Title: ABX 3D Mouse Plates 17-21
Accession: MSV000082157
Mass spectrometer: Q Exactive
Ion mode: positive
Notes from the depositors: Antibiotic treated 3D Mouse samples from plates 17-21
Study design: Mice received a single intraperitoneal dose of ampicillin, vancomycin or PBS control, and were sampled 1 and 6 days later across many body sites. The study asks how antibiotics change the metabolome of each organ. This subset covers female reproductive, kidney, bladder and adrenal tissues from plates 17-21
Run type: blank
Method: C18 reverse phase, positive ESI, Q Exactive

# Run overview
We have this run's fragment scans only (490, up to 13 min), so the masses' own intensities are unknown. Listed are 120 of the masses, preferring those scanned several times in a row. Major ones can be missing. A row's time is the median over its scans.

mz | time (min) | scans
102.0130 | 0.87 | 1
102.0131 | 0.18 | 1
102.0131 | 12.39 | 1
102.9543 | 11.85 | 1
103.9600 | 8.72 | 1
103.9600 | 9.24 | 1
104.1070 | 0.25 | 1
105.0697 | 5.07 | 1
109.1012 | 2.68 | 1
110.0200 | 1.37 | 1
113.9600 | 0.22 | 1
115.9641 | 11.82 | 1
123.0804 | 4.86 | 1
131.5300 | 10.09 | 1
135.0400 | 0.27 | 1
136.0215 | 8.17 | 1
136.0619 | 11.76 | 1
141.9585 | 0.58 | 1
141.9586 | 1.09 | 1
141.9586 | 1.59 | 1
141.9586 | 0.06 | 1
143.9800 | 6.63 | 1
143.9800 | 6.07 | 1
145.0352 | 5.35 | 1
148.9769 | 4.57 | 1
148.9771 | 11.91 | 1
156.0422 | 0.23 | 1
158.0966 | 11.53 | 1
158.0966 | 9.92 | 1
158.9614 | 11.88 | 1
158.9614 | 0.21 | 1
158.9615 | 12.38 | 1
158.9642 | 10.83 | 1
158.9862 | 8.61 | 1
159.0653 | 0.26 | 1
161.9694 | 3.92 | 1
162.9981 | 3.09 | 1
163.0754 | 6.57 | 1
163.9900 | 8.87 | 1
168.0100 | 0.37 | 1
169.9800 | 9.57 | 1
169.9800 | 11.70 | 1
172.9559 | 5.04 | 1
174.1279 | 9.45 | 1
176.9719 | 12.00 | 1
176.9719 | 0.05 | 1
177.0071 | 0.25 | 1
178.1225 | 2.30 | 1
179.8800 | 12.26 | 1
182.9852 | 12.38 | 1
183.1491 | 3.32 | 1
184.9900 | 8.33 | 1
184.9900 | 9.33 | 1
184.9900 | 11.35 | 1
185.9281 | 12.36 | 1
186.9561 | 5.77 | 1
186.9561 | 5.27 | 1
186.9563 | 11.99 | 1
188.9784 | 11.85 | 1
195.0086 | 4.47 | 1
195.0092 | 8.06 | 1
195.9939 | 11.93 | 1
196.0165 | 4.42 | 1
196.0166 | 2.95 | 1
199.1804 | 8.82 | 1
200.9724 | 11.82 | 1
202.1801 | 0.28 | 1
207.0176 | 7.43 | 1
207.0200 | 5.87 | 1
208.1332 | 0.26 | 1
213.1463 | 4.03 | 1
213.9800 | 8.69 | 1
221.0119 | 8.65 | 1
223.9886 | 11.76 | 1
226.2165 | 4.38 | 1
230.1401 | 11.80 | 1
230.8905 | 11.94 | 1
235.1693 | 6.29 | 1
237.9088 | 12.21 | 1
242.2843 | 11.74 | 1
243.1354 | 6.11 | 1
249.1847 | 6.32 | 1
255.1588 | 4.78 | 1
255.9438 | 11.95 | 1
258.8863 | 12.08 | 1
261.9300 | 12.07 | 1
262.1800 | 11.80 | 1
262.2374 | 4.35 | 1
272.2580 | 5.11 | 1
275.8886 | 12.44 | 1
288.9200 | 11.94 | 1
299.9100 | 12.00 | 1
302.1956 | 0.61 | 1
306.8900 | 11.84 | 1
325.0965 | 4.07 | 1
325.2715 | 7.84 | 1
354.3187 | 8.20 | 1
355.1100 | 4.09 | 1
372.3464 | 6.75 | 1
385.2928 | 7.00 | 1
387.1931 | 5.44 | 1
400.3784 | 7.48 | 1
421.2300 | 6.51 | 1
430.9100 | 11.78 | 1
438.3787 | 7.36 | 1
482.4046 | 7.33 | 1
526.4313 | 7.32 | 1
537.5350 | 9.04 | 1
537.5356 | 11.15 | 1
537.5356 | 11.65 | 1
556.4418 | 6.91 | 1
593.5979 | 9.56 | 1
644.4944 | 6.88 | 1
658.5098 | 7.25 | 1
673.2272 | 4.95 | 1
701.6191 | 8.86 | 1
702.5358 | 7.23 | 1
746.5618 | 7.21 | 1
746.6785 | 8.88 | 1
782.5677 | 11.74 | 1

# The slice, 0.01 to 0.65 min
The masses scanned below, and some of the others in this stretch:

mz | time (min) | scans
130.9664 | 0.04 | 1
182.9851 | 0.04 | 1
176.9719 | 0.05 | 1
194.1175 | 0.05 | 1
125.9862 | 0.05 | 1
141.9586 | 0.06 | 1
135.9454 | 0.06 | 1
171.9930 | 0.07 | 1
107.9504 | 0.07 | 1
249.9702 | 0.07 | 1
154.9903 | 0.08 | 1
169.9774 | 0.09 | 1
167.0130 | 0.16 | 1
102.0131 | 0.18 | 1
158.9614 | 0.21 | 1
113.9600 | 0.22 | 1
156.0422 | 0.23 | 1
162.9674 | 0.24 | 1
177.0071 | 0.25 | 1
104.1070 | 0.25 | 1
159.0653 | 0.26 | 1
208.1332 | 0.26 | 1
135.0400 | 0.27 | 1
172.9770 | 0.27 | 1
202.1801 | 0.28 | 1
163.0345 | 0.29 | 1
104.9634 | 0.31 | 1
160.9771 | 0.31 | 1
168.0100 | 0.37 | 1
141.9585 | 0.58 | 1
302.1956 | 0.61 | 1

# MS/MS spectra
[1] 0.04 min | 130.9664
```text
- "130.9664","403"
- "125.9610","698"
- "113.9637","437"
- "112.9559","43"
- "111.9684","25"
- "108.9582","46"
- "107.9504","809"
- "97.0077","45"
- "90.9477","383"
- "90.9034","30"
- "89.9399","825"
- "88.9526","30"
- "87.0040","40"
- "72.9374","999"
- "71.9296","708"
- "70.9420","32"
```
Reads as inorganic or metal-containing ion. Confidence 0.80.

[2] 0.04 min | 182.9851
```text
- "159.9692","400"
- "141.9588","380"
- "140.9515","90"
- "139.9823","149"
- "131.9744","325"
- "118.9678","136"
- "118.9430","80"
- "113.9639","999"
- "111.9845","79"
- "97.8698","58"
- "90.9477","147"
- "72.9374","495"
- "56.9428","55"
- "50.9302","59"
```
Reads as inorganic or metal-containing ion. Confidence 0.80.

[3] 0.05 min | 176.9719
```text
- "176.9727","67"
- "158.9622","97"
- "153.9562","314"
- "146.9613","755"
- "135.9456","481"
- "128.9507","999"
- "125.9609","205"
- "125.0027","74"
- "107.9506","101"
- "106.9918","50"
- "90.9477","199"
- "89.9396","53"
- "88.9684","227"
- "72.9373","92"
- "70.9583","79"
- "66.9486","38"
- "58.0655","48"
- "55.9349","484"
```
Reads as inorganic or metal-containing ion. Confidence 0.80.

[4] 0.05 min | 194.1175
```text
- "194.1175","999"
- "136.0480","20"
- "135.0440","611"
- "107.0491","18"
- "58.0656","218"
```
[M]+ of C11H16NO2; best candidate, uncertain: (4-carboxyphenyl)methyl-trimethylazanium, C[N+](C)(C)Cc1ccc(C(=O)O)cc1. Confidence 0.58.
Structure candidates for C11H16NO2 [M]+, most likely first: (4-carboxyphenyl)methyl-trimethylazanium, C[N+](C)(C)Cc1ccc(C(=O)O)cc1 (58%) | (3-carboxyphenyl)methyl-trimethylazanium, C[N+](C)(C)Cc1cccc(C(=O)O)c1 (6%) | none of these (36%)
Fragment ions: 58.0656 = C3H8N+ | 135.0440 = C8H7O2+ loss of C3H9N | 194.1175 = precursor

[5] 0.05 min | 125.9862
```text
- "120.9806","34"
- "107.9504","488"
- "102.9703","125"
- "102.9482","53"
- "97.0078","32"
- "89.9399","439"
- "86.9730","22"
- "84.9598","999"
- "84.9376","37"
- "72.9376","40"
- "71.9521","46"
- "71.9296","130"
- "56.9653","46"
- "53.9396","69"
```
Reads as inorganic or metal-containing ion. Confidence 0.80.

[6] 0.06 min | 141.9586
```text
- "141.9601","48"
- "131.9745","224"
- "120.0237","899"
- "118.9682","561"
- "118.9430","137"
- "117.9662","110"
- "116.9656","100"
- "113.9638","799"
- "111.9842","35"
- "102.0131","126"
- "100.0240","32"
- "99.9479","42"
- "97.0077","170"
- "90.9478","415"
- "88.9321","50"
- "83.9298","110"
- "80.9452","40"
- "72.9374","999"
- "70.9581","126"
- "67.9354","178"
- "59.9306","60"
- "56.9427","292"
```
Reads as inorganic or metal-containing ion. Confidence 0.80.

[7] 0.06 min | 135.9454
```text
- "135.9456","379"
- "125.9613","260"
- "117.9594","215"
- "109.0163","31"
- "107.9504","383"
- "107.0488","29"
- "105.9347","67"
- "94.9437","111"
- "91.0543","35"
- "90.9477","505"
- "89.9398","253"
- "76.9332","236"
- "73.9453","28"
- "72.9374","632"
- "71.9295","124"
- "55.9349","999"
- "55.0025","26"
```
Reads as inorganic or metal-containing ion. Confidence 0.80.

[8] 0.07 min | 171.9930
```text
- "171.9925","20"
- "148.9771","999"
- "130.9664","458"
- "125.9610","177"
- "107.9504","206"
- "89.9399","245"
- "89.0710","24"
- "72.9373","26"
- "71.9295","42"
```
Reads as inorganic or metal-containing ion. Confidence 0.80.

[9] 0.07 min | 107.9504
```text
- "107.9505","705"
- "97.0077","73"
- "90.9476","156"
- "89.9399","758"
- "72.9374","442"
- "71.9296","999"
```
Reads as inorganic or metal-containing ion. Confidence 0.80.

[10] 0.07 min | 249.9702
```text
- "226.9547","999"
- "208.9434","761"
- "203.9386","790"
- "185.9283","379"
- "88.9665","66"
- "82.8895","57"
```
Reads as inorganic or metal-containing ion. Confidence 0.80.

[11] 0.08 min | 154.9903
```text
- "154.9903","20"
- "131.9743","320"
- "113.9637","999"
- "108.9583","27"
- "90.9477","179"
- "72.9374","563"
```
Reads as inorganic or metal-containing ion. Confidence 0.80.

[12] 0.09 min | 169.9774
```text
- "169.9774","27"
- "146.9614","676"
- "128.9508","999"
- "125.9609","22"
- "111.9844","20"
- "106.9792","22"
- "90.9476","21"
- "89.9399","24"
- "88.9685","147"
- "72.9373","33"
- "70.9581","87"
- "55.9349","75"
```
Reads as inorganic or metal-containing ion. Confidence 0.80.

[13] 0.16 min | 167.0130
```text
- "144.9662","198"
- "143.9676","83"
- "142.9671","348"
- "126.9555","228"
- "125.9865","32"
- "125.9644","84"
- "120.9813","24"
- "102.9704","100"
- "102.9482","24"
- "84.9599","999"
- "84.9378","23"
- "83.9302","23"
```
Reads as inorganic or metal-containing ion. Confidence 0.80.

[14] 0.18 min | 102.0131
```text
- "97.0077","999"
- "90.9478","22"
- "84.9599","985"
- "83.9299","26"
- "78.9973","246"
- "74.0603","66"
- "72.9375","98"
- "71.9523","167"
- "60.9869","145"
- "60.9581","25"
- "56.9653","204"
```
Reads as inorganic or metal-containing ion. Confidence 0.80.

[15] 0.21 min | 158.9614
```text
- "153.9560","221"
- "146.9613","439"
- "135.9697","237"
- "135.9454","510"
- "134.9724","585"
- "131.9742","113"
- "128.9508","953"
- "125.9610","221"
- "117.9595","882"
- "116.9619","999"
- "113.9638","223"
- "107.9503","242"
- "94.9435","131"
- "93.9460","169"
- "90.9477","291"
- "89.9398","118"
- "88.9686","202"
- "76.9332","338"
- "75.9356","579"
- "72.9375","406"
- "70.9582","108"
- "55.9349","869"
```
Reads as salt cluster ion. Confidence 0.80.

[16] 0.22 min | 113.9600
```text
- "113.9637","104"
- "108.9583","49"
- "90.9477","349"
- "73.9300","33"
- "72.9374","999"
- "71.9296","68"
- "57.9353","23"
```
Reads as inorganic or metal-containing ion. Confidence 0.80.

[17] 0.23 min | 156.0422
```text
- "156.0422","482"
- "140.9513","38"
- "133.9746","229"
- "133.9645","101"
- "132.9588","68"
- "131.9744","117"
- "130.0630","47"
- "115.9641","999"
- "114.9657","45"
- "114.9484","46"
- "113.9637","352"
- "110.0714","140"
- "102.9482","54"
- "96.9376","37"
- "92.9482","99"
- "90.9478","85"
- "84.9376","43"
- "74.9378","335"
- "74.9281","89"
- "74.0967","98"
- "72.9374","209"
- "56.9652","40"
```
Reads as inorganic or metal-containing ion. Confidence 0.80.

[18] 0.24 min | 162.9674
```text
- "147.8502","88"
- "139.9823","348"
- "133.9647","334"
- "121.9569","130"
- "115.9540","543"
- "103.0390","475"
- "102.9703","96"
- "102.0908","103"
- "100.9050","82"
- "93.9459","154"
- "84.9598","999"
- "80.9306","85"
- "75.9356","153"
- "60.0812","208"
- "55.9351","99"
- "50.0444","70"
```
Reads as inorganic or metal-containing ion. Confidence 0.80.

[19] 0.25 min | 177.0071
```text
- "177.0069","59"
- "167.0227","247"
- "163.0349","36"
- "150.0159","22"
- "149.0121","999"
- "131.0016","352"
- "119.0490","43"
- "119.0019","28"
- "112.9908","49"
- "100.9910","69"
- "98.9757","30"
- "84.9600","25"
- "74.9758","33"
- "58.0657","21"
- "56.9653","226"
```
Reads as calcium adduct ion (CaC4H9O5+). Confidence 0.97.

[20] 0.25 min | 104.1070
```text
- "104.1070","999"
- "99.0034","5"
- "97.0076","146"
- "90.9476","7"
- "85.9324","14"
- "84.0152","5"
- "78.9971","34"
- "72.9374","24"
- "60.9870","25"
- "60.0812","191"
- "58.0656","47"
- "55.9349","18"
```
C5H14NO, seen as [M]+; assigned to Choline, C[N+](C)(C)CCO. Confidence 0.94. Class: Organonitrogen compounds.
Structure candidates for C5H14NO [M]+, most likely first: Choline, C[N+](C)(C)CCO (94%) | none of these (6%)
Fragment ions: 58.0656 = C3H8N+ dimethyliminium | 60.0812 = C3H10N+ protonated trimethylamine | 104.1070 = precursor

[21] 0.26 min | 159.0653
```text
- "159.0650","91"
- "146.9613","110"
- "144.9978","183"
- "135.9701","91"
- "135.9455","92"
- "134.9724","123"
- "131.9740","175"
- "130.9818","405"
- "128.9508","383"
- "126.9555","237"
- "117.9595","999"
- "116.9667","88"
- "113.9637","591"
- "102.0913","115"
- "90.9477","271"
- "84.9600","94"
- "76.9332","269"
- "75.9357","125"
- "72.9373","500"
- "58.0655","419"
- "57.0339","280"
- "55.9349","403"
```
Reads as inorganic or metal-containing ion. Confidence 0.80.

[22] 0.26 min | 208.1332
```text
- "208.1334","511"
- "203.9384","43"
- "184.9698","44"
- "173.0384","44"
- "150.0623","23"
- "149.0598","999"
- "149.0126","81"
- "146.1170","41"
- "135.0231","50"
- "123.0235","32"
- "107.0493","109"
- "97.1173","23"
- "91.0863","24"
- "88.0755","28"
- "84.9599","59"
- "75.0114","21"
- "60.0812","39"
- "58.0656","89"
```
Composition C12H18NO2+; not identified further. Confidence 1.00.
Fragment ions: 58.0656 = C3H8N+ | 107.0493 = C7H7O+ | 149.0598 = C9H9O2+ loss of C3H9N | 208.1334 = precursor

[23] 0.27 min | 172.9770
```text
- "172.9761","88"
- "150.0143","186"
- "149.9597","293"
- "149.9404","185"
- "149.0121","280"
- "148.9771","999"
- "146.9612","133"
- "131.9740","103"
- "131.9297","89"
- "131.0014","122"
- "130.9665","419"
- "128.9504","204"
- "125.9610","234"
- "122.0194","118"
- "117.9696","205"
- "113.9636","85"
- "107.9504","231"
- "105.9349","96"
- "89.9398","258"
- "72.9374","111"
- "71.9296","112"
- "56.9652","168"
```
Reads as inorganic or metal-containing ion. Confidence 0.80.

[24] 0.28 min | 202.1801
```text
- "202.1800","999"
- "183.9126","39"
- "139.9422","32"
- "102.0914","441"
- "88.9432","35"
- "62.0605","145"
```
[M+H]+ of C11H23NO2; best candidate, uncertain: 4-Hydroxy-1-(2-hydroxyethyl)-2,2,6,6-tetramethylpiperidine, CC1(C)CC(O)CC(C)(C)N1CCO. Confidence 0.65.
Structure candidates for C11H23NO2 [M+H]+, most likely first: 4-Hydroxy-1-(2-hydroxyethyl)-2,2,6,6-tetramethylpiperidine, CC1(C)CC(O)CC(C)(C)N1CCO (65%) | none of these (35%)
Fragment ions: 62.0605 = C2H8NO+ | 102.0914 = C5H12NO+ | 202.1800 = precursor

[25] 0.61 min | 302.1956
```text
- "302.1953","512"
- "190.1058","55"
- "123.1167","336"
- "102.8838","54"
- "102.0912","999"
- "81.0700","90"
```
Composition C15H28NO5+; not identified further. Confidence 0.99.
Structure candidates for C15H27NO5 [M+H]+, most likely first: CC1(C)CC(OC(=O)CCC(=O)O)CC(C)(C)N1CCO (14%) | CCON1C(C)(C)CC(OC(=O)CCC(=O)O)CC1(C)C (3%) | none of these (83%)
Fragment ions: 81.0700 = C6H9+ | 102.0912 = C5H12NO+ | 123.1167 = C9H15+ | 302.1953 = precursor

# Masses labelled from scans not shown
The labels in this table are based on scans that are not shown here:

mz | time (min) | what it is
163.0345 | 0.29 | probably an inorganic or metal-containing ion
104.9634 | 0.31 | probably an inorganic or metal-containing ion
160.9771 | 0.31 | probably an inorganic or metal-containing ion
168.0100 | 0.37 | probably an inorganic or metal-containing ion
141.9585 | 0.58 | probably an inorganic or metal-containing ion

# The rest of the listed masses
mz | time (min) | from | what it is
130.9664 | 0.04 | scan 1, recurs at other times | probably an inorganic or metal-containing ion (perhaps background, or a peak's tail)
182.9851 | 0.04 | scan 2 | probably an inorganic or metal-containing ion
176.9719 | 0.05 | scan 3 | probably an inorganic or metal-containing ion
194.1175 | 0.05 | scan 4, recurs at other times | tentatively (4-carboxyphenyl)methyl-trimethylazanium, C11H16NO2 [M]+, usually a lab contaminant (perhaps background, or a peak's tail)
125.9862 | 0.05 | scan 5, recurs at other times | probably an inorganic or metal-containing ion (perhaps background, or a peak's tail)
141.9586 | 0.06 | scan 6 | probably an inorganic or metal-containing ion
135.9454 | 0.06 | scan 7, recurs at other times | probably an inorganic or metal-containing ion (perhaps background, or a peak's tail)
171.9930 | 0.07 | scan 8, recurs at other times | probably an inorganic or metal-containing ion (perhaps background, or a peak's tail)
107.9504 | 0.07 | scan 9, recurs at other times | probably an inorganic or metal-containing ion (perhaps background, or a peak's tail)
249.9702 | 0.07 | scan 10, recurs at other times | probably an inorganic or metal-containing ion (perhaps background, or a peak's tail)
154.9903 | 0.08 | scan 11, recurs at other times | probably an inorganic or metal-containing ion (perhaps background, or a peak's tail)
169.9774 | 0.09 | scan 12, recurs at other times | probably an inorganic or metal-containing ion (perhaps background, or a peak's tail)
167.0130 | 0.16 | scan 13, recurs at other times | probably an inorganic or metal-containing ion (perhaps background, or a peak's tail)
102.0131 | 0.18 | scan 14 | probably an inorganic or metal-containing ion
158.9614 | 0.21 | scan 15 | probably a salt cluster ion
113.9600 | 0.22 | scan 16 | probably an inorganic or metal-containing ion
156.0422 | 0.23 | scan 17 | probably an inorganic or metal-containing ion
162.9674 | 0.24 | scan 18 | probably an inorganic or metal-containing ion
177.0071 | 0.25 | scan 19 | probably a calcium adduct ion
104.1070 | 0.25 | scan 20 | Choline, C5H14NO [M]+
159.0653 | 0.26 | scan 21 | probably an inorganic or metal-containing ion
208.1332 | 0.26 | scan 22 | C12H18NO2+
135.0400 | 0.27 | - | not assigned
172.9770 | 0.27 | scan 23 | probably an inorganic or metal-containing ion
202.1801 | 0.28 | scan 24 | tentatively 4-Hydroxy-1-(2-hydroxyethyl)-2,2,6,6-tetramethylpiperidine, C11H23NO2 [M+H]+, usually a lab contaminant
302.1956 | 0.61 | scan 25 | C15H28NO5+